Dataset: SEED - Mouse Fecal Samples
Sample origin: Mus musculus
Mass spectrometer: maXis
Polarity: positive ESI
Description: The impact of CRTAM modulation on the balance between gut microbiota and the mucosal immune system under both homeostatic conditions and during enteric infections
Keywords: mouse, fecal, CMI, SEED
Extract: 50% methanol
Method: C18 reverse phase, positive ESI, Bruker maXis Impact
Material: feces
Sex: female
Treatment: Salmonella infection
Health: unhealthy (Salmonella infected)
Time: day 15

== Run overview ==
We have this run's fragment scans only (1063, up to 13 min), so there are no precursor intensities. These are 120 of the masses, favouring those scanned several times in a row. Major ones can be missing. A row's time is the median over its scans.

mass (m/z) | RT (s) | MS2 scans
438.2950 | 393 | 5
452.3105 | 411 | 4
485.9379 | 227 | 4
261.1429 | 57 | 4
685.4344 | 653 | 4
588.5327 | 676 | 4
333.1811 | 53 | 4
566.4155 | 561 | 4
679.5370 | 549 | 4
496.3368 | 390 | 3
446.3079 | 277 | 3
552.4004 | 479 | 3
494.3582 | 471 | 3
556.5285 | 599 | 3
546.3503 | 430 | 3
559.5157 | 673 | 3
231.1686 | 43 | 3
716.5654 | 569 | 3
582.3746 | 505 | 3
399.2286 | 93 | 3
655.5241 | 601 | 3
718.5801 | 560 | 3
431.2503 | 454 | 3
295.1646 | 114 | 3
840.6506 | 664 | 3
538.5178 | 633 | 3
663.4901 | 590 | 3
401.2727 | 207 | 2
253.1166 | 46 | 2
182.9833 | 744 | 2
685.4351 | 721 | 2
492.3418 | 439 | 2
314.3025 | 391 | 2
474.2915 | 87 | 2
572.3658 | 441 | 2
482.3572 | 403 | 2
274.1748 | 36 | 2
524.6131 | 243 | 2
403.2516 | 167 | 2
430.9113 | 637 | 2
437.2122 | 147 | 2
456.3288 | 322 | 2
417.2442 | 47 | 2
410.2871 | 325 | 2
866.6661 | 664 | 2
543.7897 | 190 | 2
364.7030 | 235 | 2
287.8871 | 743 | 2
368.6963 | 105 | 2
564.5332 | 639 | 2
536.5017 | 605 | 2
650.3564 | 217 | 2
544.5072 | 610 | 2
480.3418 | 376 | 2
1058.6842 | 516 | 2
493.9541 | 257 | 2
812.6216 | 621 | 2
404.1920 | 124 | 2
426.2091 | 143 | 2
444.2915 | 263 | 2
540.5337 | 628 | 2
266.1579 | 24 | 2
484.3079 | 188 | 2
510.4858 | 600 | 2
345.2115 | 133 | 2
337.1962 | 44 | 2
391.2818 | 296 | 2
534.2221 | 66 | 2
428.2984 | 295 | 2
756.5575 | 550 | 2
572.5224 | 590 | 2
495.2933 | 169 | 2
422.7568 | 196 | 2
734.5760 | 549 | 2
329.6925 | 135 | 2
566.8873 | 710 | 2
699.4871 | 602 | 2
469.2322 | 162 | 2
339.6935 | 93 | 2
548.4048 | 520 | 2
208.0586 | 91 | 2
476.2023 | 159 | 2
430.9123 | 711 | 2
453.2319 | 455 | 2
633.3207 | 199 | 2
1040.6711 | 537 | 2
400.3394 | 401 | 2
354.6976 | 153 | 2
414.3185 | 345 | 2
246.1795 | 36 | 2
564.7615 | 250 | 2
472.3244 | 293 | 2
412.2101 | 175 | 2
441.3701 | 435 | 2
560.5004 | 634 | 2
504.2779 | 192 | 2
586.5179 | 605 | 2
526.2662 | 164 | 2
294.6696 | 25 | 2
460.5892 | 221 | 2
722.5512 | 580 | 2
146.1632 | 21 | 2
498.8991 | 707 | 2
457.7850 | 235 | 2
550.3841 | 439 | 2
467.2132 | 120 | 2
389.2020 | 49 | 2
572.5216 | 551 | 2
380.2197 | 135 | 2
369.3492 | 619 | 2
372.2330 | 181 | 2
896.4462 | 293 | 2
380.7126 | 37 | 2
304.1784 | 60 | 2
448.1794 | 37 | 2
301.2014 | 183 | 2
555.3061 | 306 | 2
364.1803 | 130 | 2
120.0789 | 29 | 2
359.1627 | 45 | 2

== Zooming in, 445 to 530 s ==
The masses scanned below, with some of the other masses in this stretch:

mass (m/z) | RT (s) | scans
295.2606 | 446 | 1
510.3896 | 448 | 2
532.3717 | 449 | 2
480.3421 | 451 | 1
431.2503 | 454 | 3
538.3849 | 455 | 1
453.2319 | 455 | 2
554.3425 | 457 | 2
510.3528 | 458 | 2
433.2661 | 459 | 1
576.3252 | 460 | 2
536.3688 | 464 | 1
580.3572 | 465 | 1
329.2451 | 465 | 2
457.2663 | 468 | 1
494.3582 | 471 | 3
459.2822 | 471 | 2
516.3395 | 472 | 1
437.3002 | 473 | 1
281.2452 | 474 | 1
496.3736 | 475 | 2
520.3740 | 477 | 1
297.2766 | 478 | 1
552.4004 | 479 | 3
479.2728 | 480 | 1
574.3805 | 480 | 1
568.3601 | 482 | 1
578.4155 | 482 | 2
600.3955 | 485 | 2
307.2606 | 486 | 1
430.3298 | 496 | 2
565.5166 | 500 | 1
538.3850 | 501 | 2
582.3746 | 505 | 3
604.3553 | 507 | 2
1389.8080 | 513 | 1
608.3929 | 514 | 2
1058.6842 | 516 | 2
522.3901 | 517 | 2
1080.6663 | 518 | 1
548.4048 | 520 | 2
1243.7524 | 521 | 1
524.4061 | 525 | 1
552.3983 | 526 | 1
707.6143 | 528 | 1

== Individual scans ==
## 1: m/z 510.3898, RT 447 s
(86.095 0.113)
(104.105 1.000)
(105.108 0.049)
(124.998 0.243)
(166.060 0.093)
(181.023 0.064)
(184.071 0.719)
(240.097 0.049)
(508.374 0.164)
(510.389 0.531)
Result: Lipid LPC O-18:0 (C26H56NO6P, [M+H]+), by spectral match. Branching and the place of the chain on the backbone are not determined. Class: ether lysophosphatidylcholine.
Assigned peaks: m/z 86.095 C5H12N+; m/z 104.105 C5H14NO+; m/z 124.998 C2H6O4P+; m/z 166.060 C5H13NO3P+; m/z 184.071 C5H15NO4P+; m/z 510.389 C26H57NO6P+ (precursor)

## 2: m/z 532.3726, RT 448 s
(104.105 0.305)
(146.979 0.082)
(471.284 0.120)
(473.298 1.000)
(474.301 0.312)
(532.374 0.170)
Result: Appears at about the same time as scan 1, and the two masses fit one molecule, C26H56NO6P, as [M+H]+ there and [M+Na]+ here. [M+Na]+ of LPC O-18:0, C26H56NO6P; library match, given at the level the spectrum supports. The spectrum gives chain length, not branching or attachment site. Class: ether lysophosphatidylcholine.
Assigned peaks: m/z 104.105 C5H14NO+; m/z 146.979 C2H5NaO4P+; m/z 473.298 C23H47NaO6P+; m/z 532.374 C26H56NNaO6P+ (precursor)

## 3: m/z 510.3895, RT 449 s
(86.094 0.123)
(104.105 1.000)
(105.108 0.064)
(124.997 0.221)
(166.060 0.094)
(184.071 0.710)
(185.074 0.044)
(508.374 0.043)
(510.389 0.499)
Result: Lipid LPC O-18:0 (C26H56NO6P, [M+H]+), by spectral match. The spectrum gives chain length, not branching or attachment site. (ether lysophosphatidylcholine).
Assigned peaks: m/z 86.094 C5H12N+; m/z 104.105 C5H14NO+; m/z 124.997 C2H6O4P+; m/z 166.060 C5H13NO3P+; m/z 184.071 C5H15NO4P+; m/z 510.389 C26H57NO6P+ (precursor)

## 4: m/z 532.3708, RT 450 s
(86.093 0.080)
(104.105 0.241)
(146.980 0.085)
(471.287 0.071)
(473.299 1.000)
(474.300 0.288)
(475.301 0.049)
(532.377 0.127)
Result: Elutes with scan 1, and together they fit one molecule, C26H56NO6P, as [M+H]+ there and [M+Na]+ here. LPC O-18:0, C26H56NO6P, [M+Na]+ (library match). Belongs to ether lysophosphatidylcholine.
Assigned peaks: m/z 104.105 C5H14NO+; m/z 146.980 C2H5NaO4P+; m/z 473.299 C23H47NaO6P+

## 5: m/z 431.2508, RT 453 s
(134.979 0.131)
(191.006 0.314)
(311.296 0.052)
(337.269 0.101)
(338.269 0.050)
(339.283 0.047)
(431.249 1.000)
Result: Likely formula C20H41O6P ([M+Na]+, ion C20H41NaO6P+). (p = 0.78).
Assigned peaks: m/z 191.006 C4H9NaO5P+; m/z 337.269 C19H38NaO3+; m/z 339.283 C19H40NaO3+; m/z 431.249 C20H41NaO6P+ (precursor)
Possible structures for C20H41O6P [M+Na]+ (probability): CCCCCCCCCCCCCCCC1OCC(COP(=O)(O)OC)O1 (in silico): 14%; other: 86%

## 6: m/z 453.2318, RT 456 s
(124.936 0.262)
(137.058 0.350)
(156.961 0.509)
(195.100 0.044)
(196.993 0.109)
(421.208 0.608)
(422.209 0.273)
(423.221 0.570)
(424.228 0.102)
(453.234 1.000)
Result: Comes out with scan 5, and together they fit one molecule, C20H41O6P, as [M+Na]+ there and [M+2Na-H]+ here. Without that clue: Mass differences fit CH2O to 423.221, CH4O to 421.208.

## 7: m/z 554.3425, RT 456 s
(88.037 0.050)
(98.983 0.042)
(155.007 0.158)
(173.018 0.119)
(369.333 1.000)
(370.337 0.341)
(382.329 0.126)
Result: Probably LPS 20:0, C26H52NO9P, as [M+H]+. (p = 0.77).
Assigned peaks: m/z 88.037 C3H6NO2+; m/z 98.983 H4O4P+; m/z 173.018 C3H10O6P+; m/z 369.333 C23H45O3+; m/z 382.329 C23H44NO3+

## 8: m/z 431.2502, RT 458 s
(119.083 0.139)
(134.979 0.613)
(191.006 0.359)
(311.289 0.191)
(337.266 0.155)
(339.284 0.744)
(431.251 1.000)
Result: Likely formula C20H41O6P ([M+Na]+, ion C20H41NaO6P+). This scan alone may not settle the call. (p = 0.74).
Assigned peaks: m/z 134.979 CH5NaO4P+; m/z 191.006 C4H9NaO5P+; m/z 337.266 C19H38NaO3+; m/z 339.284 C19H40NaO3+; m/z 431.251 C20H41NaO6P+ (precursor)
Possible structures for C20H41O6P [M+Na]+ (probability): CCCCCCCCCCCCCCCC1OCC(COP(=O)(O)OC)O1 (in silico): 10%; other: 90%

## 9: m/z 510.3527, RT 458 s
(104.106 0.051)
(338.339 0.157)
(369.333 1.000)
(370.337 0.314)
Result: Level 3: LPE 20:0 | C25H52NO7P | [M+H]+.
Assigned peaks: m/z 338.339 C22H44NO+; m/z 369.333 C23H45O3+

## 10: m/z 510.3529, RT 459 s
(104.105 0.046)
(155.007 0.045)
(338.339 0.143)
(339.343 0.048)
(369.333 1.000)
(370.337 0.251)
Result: Fragments are those of a lysophosphatidylethanolamine. Mass fits LPE 20:0, C25H52NO7P, as [M+H]+. Branching and the place of the chain on the backbone are not determined.
Assigned peaks: m/z 338.339 C22H44NO+; m/z 369.333 C23H45O3+

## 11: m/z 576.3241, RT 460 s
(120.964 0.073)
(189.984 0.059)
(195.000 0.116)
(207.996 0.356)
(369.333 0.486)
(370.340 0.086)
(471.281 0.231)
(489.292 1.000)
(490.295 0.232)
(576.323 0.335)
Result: Appears at about the same time as scan 7, and together they fit one molecule, C26H52NO9P, as [M+H]+ there and [M+Na]+ here. Probably PS O-20:0, C26H52NO9P, as [M+Na]+. (p = 0.84).
Assigned peaks: m/z 189.984 C3H6NNaO5P+; m/z 207.996 C3H8NNaO6P+; m/z 369.333 C23H45O3+; m/z 576.323 C26H52NNaO9P+ (precursor)

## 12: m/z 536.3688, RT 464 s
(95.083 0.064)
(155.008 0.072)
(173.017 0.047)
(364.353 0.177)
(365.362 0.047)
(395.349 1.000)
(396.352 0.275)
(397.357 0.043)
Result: LPE 22:1, C27H54NO7P, [M+H]+; lysophosphatidylethanolamine by its class-specific fragments. The chain is known only by its carbons and double bonds.
Assigned peaks: m/z 155.008 C3H8O5P+; m/z 364.353 C24H46NO+; m/z 395.349 C25H47O3+

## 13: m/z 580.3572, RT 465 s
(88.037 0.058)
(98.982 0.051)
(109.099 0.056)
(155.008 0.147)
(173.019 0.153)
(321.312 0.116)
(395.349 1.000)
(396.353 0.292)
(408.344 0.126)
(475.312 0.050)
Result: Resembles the [M+H]+ spectrum of LPS 18:1 (m/z 524.2983); the precursor differs by +C4H8. Likely C28H54NO9P, observed as [M+H]+. Likely change: C4H8 more (longer chain). The scaffold is a hypothesis.
Assigned peaks: m/z 88.037 C3H6NO2+; m/z 98.982 H4O4P+; m/z 109.099 C8H13+; m/z 155.008 C3H8O5P+; m/z 173.019 C3H10O6P+; m/z 321.312 C22H41O+; m/z 395.349 C25H47O3+; m/z 408.344 C25H46NO3+

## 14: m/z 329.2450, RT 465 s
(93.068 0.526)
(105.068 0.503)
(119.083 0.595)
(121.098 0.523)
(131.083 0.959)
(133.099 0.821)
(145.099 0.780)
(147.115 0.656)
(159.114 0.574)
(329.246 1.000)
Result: Lipid FA 22:6 (C22H32O2, [M+H]+), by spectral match. The chain is known only by its carbons and double bonds. (fatty acid).
Assigned peaks: m/z 93.068 C7H9+; m/z 105.068 C8H9+; m/z 119.083 C9H11+; m/z 131.083 C10H11+; m/z 133.099 C10H13+; m/z 145.099 C11H13+; m/z 147.115 C11H15+; m/z 159.114 C12H15+; m/z 329.246 C22H33O2+ (precursor)

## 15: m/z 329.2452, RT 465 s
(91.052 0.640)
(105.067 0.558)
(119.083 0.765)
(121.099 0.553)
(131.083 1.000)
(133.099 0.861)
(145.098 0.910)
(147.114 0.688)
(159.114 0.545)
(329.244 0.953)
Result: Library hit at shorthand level: FA 22:6 | C22H32O2 | [M+H]+. (fatty acid).
Assigned peaks: m/z 91.052 C7H7+; m/z 105.067 C8H9+; m/z 119.083 C9H11+; m/z 121.099 C9H13+; m/z 131.083 C10H11+; m/z 133.099 C10H13+; m/z 145.098 C11H13+; m/z 147.114 C11H15+; m/z 159.114 C12H15+; m/z 329.244 C22H33O2+ (precursor)

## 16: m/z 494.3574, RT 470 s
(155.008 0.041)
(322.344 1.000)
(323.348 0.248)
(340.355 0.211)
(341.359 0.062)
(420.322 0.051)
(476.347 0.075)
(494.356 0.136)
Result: [M+H]+ of LPE O-20:1, C25H52NO6P; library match, given at the level the spectrum supports. Double-bond position and branching are not determined. (ether lysophosphatidylethanolamine).
Assigned peaks: m/z 155.008 C3H8O5P+; m/z 322.344 C22H44N+; m/z 340.355 C22H46NO+; m/z 420.322 C22H47NO4P+; m/z 476.347 C25H51NO5P+; m/z 494.356 C25H53NO6P+ (precursor)

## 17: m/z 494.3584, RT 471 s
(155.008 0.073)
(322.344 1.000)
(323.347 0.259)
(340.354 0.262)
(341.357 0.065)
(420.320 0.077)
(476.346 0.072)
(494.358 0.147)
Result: C25H52NO6P, seen as [M+H]+: LPE O-20:1. The chain is known only by its carbons and double bonds. Class: ether lysophosphatidylethanolamine.
Assigned peaks: m/z 155.008 C3H8O5P+; m/z 322.344 C22H44N+; m/z 340.354 C22H46NO+; m/z 420.320 C22H47NO4P+; m/z 476.346 C25H51NO5P+; m/z 494.358 C25H53NO6P+ (precursor)

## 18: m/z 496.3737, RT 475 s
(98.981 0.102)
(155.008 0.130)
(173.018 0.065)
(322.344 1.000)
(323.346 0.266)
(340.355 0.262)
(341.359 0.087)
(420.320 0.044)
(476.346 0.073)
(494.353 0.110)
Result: Likely formula C25H54NO6P ([M+H]+, ion C25H55NO6P+). (p = 0.97). Likely class: Glycerophospholipids.
Assigned peaks: m/z 155.008 C3H8O5P+; m/z 173.018 C3H10O6P+; m/z 322.344 C22H44N+; m/z 340.355 C22H46NO+; m/z 420.320 C22H47NO4P+

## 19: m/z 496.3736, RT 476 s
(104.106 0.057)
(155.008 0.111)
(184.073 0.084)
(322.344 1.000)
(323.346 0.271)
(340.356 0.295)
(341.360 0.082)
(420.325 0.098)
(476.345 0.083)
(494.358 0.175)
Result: Likely formula C25H54NO6P ([M+H]+, ion C25H55NO6P+). (p = 0.97). Likely class: Glycerophospholipids.
Assigned peaks: m/z 104.106 C5H14NO+; m/z 155.008 C3H8O5P+; m/z 322.344 C22H44N+; m/z 340.356 C22H46NO+

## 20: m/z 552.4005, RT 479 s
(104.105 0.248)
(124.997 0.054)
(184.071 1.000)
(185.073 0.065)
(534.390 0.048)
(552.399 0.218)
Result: [M+H]+ of LPC 20:0, C28H58NO7P (rule-based lipid annotation). The spectrum gives chain length, not branching or attachment site.
Assigned peaks: m/z 104.105 C5H14NO+; m/z 124.997 C2H6O4P+; m/z 184.071 C5H15NO4P+; m/z 534.390 C28H57NO6P+; m/z 552.399 C28H59NO7P+ (precursor)

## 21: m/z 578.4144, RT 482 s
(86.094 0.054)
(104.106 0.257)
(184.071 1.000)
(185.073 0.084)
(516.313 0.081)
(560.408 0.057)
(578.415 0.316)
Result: lysophosphatidylcholine; LPC 22:1; C30H60NO7P; [M+H]+. Double-bond position and branching are not determined.
Assigned peaks: m/z 104.106 C5H14NO+; m/z 184.071 C5H15NO4P+; m/z 560.408 C30H59NO6P+; m/z 578.415 C30H61NO7P+ (precursor)

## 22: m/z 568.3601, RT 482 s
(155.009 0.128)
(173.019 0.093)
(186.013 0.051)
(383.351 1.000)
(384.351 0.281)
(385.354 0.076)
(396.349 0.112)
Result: Ion formula C27H55NO9P+; adduct and structure open. (p = 0.99). Likely class: Glycerophospholipids.
Assigned peaks: m/z 155.009 C3H8O5P+; m/z 173.019 C3H10O6P+; m/z 383.351 C24H47O3+

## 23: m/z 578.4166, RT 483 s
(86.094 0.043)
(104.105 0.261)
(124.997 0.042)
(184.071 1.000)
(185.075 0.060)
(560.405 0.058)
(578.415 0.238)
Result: [M+H]+ of LPC 22:1, C30H60NO7P (rule-based lipid annotation). Double-bond position and branching are not determined.
Assigned peaks: m/z 86.094 C5H12N+; m/z 104.105 C5H14NO+; m/z 124.997 C2H6O4P+; m/z 184.071 C5H15NO4P+; m/z 560.405 C30H59NO6P+; m/z 578.415 C30H61NO7P+ (precursor)

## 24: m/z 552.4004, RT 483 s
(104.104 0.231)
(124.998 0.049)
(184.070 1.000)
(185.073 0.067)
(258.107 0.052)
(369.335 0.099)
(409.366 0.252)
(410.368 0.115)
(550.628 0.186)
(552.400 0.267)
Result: Likely formula C28H58NO7P ([M+H]+, ion C28H59NO7P+). (p = 0.91). Likely class: Glycerophospholipids.
Assigned peaks: m/z 124.998 C2H6O4P+; m/z 184.070 C5H15NO4P+; m/z 258.107 C8H21NO6P+; m/z 369.335 C23H45O3+; m/z 409.366 C26H49O3+; m/z 552.400 C28H59NO7P+ (precursor)

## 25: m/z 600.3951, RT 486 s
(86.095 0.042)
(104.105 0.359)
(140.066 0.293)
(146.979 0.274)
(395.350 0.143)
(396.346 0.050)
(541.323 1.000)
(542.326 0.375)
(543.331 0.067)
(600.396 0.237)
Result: Comes out with scan 21, and the two masses fit one molecule, C30H60NO7P, as [M+H]+ there and [M+Na]+ here. Tentatively the lipid LPC 22:1 (C30H60NO7P, [M+Na]+). (p = 0.57).
Assigned peaks: m/z 86.095 C5H12N+; m/z 104.105 C5H14NO+; m/z 140.066 C5H11NNaO2+; m/z 146.979 C2H5NaO4P+; m/z 541.323 C27H51NaO7P+; m/z 600.396 C30H60NNaO7P+ (precursor)

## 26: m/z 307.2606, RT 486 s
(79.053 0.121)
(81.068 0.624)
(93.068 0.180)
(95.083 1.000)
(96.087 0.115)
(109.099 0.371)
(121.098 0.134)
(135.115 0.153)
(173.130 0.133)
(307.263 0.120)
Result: Likely formula C20H34O2 ([M+H]+, ion C20H35O2+). (p = 0.80).
Assigned peaks: m/z 79.053 C6H7+; m/z 81.068 C6H9+; m/z 93.068 C7H9+; m/z 95.083 C7H11+; m/z 109.099 C8H13+; m/z 121.098 C9H13+; m/z 135.115 C10H15+; m/z 307.263 C20H35O2+ (precursor)

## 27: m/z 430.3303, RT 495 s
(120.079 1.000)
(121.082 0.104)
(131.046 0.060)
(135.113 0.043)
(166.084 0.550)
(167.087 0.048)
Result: Likely formula C27H43NO3 ([M+H]+, ion C27H44NO3+). (p = 0.99). Likely class: Carboxylic acids and derivatives.
Assigned peaks: m/z 166.084 C9H12NO2+

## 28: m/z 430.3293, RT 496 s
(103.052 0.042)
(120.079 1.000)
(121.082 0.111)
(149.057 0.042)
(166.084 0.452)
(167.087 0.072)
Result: Likely formula C27H43NO3 ([M+H]+, ion C27H44NO3+). (p = 1.00). Likely class: Carboxylic acids and derivatives.
Assigned peaks: m/z 103.052 C8H7+; m/z 149.057 C9H9O2+; m/z 166.084 C9H12NO2+

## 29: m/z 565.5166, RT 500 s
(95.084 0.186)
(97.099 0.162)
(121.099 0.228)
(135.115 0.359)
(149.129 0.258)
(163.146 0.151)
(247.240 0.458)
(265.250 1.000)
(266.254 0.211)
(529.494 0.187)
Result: Ion formula C36H69O4+; adduct and structure open. (p = 1.00). Likely class: Fatty Acyls.
Assigned peaks: m/z 95.084 C7H11+; m/z 97.099 C7H13+; m/z 121.099 C9H13+; m/z 135.115 C10H15+; m/z 149.129 C11H17+; m/z 163.146 C12H19+; m/z 247.240 C18H31+; m/z 265.250 C18H33O+; m/z 529.494 C36H65O2+

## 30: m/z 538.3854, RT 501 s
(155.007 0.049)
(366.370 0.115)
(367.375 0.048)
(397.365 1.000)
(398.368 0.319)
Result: lysophosphatidylethanolamine; LPE 22:0; C27H56NO7P; [M+H]+. The spectrum gives chain length, not branching or attachment site.
Assigned peaks: m/z 155.007 C3H8O5P+; m/z 366.370 C24H48NO+; m/z 397.365 C25H49O3+

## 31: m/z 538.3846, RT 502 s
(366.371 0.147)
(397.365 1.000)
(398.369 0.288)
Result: Lipid: LPE 22:0 (C27H56NO7P, [M+H]+). Branching and the place of the chain on the backbone are not determined.
Assigned peaks: m/z 366.371 C24H48NO+; m/z 397.365 C25H49O3+

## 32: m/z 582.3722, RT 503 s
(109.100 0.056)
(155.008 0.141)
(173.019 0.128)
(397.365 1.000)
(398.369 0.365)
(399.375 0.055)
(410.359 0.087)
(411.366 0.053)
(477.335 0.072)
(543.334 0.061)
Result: Ion formula C28H57NO9P+; adduct and structure open. (p = 0.99). Likely class: Glycerophospholipids.
Assigned peaks: m/z 109.100 C8H13+; m/z 155.008 C3H8O5P+; m/z 173.019 C3H10O6P+; m/z 397.365 C25H49O3+; m/z 410.359 C25H48NO3+

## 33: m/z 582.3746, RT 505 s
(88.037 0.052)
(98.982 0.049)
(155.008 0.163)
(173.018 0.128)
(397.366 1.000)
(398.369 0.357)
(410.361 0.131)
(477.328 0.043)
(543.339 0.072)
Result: Tentatively the lipid LPS 22:0 (C28H56NO9P, [M+H]+). (p = 0.68).
Assigned peaks: m/z 88.037 C3H6NO2+; m/z 98.982 H4O4P+; m/z 155.008 C3H8O5P+; m/z 173.018 C3H10O6P+; m/z 397.366 C25H49O3+; m/z 410.361 C25H48NO3+; m/z 477.328 C25H50O6P+

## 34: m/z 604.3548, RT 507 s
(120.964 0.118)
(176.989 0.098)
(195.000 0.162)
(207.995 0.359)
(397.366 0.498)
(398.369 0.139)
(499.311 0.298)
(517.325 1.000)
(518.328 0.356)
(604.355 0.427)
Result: Elutes with scan 33, and the two masses fit one molecule, C28H56NO9P, as [M+H]+ there and [M+Na]+ here. Probably LPS 22:0, C28H56NO9P, as [M+Na]+. (p = 0.84).
Assigned peaks: m/z 397.366 C25H49O3+; m/z 604.355 C28H56NNaO9P+ (precursor)

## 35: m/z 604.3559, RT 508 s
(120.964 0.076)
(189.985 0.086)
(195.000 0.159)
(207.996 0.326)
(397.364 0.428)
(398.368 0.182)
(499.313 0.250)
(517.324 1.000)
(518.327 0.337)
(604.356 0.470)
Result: Appears at about the same time as scan 33, and the two masses fit one molecule, C28H56NO9P, as [M+H]+ there and [M+Na]+ here. Probably LPS 22:0, C28H56NO9P, as [M+Na]+. (p = 0.84).
Assigned peaks: m/z 189.985 C3H6NNaO5P+; m/z 195.000 C3H9NaO6P+; m/z 207.996 C3H8NNaO6P+; m/z 397.364 C25H49O3+; m/z 604.356 C28H56NNaO9P+ (precursor)

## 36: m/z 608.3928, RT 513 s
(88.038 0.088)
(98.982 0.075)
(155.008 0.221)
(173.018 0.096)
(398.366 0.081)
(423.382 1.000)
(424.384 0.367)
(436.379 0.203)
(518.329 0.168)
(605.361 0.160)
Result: Ion formula C30H59NO9P+; adduct and structure open. (p = 1.00). Likely class: Glycerophospholipids.
Assigned peaks: m/z 88.038 C3H6NO2+; m/z 98.982 H4O4P+; m/z 155.008 C3H8O5P+; m/z 423.382 C27H51O3+

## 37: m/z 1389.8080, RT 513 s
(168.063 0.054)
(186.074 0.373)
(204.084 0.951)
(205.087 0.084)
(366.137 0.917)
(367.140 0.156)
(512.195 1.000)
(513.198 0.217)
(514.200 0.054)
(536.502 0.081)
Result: [M+H]+ of C66H120N2O28; a weak lead is Fuc-GA1 t18:0/16:1, CCCCCCC=CCCCCCCCC(=O)NC(COC1OC(CO)C(OC2OC(CO)C(OC3OC(CO)C(O)C(OC4OC(CO)C(O)C(O)C4OC4OC(C)C(O)C(O)C4O)C3NC(C)=O)C(O)C2O)C(O)C1O)C(O)C(O)CCCCCCCCCCCCCC or something close to it. (p = 0.51). Likely class: Sphingolipids. This scan alone may not settle the call.
Assigned peaks: m/z 168.063 C8H10NO3+; m/z 186.074 C8H12NO4+; m/z 204.084 C8H14NO5+; m/z 366.137 C14H24NO10+
Possible structures for C66H120N2O28 [M+H]+ (probability): Fuc-GA1 t18:0/16:1, CCCCCCC=CCCCCCCCC(=O)NC(COC1OC(CO)C(OC2OC(CO)C(OC3OC(CO)C(O)C(OC4OC(CO)C(O)C(O)C4OC4OC(C)C(O)C(O)C4O)C3NC(C)=O)C(O)C2O)C(O)C1O)C(O)C(O)CCCCCCCCCCCCCC: 12%; other: 88%

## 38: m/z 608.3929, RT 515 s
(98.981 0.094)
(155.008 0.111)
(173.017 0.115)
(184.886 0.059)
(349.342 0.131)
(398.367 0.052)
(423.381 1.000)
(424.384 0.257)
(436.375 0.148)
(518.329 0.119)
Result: Tentatively the lipid LPS 24:1 (C30H58NO9P, [M+H]+). (p = 0.67).
Assigned peaks: m/z 155.008 C3H8O5P+; m/z 349.342 C24H45O+; m/z 423.381 C27H51O3+; m/z 436.375 C27H50NO3+

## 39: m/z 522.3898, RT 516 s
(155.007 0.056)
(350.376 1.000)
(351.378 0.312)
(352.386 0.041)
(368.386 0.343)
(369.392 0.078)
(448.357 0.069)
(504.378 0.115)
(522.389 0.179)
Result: Tentatively the lipid LPE O-22:1 (C27H56NO6P, [M+H]+). (p = 0.88).
Assigned peaks: m/z 350.376 C24H48N+; m/z 368.386 C24H50NO+; m/z 504.378 C27H55NO5P+; m/z 522.389 C27H57NO6P+ (precursor)

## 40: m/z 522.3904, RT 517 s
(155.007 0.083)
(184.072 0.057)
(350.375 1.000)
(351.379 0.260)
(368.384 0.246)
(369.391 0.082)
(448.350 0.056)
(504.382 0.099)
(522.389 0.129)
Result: Tentatively the lipid LPE O-22:1 (C27H56NO6P, [M+H]+). (p = 0.88).
Assigned peaks: m/z 184.072 C5H15NO4P+; m/z 350.375 C24H48N+; m/z 368.384 C24H50NO+; m/z 448.350 C24H51NO4P+; m/z 504.382 C27H55NO5P+; m/z 522.389 C27H57NO6P+ (precursor)

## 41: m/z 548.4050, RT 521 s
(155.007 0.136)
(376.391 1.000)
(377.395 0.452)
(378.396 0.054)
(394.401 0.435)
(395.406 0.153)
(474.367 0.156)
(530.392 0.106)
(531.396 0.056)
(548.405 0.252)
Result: Probably LPE O-24:2, C29H58NO6P, as [M+H]+. (p = 0.82).
Assigned peaks: m/z 376.391 C26H50N+; m/z 394.401 C26H52NO+; m/z 474.367 C26H53NO4P+; m/z 530.392 C29H57NO5P+; m/z 548.405 C29H59NO6P+ (precursor)

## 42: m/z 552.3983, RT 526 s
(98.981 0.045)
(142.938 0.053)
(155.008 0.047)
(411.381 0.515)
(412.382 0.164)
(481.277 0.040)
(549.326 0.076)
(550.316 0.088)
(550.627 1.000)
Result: Level 3: LPE 23:0 | C28H58NO7P | [M+H]+. The spectrum gives chain length, not branching or attachment site.
Assigned peaks: m/z 155.008 C3H8O5P+; m/z 411.381 C26H51O3+

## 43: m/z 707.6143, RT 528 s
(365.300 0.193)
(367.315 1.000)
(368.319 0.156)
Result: Tentative composition C42H84NaO6+. (p = 0.89).
Possible structures for C21H42O3 [2M+Na]+ (probability): Propylene glycol monostearate, CCCCCCCCCCCCCCCCCC(=O)OCC(C)O: 17%; methyl 3-hydroxy-10,17-dimethyloctadecanoate, COC(=O)CC(O)CCCCCCC(C)CCCCCCC(C)C: 3%; other: 80%

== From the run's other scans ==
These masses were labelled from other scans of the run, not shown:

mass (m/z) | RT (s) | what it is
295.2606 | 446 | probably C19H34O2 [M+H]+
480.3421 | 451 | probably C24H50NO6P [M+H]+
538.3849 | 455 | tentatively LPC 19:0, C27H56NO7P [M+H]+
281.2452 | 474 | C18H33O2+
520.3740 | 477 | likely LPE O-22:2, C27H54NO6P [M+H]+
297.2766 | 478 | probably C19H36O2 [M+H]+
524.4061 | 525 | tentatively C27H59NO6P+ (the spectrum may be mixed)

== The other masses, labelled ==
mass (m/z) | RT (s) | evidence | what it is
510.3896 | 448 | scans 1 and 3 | putatively LPC O-18:0, C26H56NO6P [M+H]+
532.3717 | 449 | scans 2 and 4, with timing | probably [M+Na]+ of the molecule that gives 510.3896 (putatively LPC O-18:0)
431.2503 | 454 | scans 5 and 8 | probably C20H41O6P [M+Na]+
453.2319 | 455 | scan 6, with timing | probably [M+2Na-H]+ of the molecule that gives 431.2503 (C20H41O6P)
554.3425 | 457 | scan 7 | likely LPS 20:0, C26H52NO9P [M+H]+
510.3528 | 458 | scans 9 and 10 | LPE 20:0, C25H52NO7P [M+H]+
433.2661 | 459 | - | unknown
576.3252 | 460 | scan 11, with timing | probably [M+Na]+ of the molecule that gives 554.3425 (likely LPS 20:0)
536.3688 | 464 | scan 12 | LPE 22:1, C27H54NO7P [M+H]+
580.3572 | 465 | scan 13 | probably C28H54NO9P [M+H]+
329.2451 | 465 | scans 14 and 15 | putatively FA 22:6, C22H32O2 [M+H]+
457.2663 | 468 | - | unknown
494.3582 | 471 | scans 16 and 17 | putatively LPE O-20:1, C25H52NO6P [M+H]+
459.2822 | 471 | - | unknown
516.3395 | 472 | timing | probably [M+Na]+ of the molecule that gives 494.3582 (putatively LPE O-20:1)
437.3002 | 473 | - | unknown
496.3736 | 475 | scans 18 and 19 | probably C25H54NO6P [M+H]+
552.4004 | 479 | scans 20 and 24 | LPC 20:0, C28H58NO7P [M+H]+
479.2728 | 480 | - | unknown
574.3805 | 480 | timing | probably [M+Na]+ of the molecule that gives 552.4004 (LPC 20:0)
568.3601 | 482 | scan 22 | C27H55NO9P+
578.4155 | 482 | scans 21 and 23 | LPC 22:1, C30H60NO7P [M+H]+
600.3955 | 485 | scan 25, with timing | probably [M+Na]+ of the molecule that gives 578.4155 (LPC 22:1)
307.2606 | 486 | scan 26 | probably C20H34O2 [M+H]+
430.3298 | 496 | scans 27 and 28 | probably C27H43NO3 [M+H]+
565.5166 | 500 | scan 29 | C36H69O4+
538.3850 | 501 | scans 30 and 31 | LPE 22:0, C27H56NO7P [M+H]+
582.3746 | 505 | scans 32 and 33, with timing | probably [M+H]+ of the molecule that gives 604.3553 (likely LPS 22:0)
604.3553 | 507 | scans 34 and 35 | likely LPS 22:0, C28H56NO9P [M+Na]+
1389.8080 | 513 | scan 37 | tentatively Fuc-GA1 t18:0/16:1 or an isomer, C66H120N2O28 [M+H]+
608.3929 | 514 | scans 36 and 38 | tentatively LPS 24:1, C30H58NO9P [M+H]+
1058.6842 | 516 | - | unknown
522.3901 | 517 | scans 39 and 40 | tentatively LPE O-22:1, C27H56NO6P [M+H]+
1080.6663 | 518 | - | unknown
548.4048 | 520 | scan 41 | likely LPE O-24:2, C29H58NO6P [M+H]+
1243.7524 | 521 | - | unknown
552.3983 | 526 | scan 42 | LPE 23:0, C28H58NO7P [M+H]+
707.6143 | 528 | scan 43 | tentatively C42H84NaO6+

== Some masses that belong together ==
- At 448 s, 2 masses probably come from one molecule, putatively LPC O-18:0 (C26H56NO6P): 510.3896 [M+H]+ and 532.3717 [M+Na]+.
- At 454 s, 2 masses probably come from one molecule, C20H41O6P: 431.2503 [M+Na]+ and 453.2319 [M+2Na-H]+.
- At 457 s, 2 masses probably come from one molecule, likely LPS 20:0 (C26H52NO9P): 554.3425 [M+H]+ and 576.3252 [M+Na]+.
- At 471 s, 2 masses probably come from one molecule, putatively LPE O-20:1 (C25H52NO6P): 494.3582 [M+H]+ and 516.3395 [M+Na]+.
- At 479 s, 2 masses probably come from one molecule, LPC 20:0 (C28H58NO7P): 552.4004 [M+H]+ and 574.3805 [M+Na]+.
- At 482 s, 2 masses probably come from one molecule, LPC 22:1 (C30H60NO7P): 578.4155 [M+H]+ and 600.3955 [M+Na]+.
- At 507 s, 2 masses probably come from one molecule, likely LPS 22:0 (C28H56NO9P): 604.3553 [M+Na]+ and 582.3746 [M+H]+.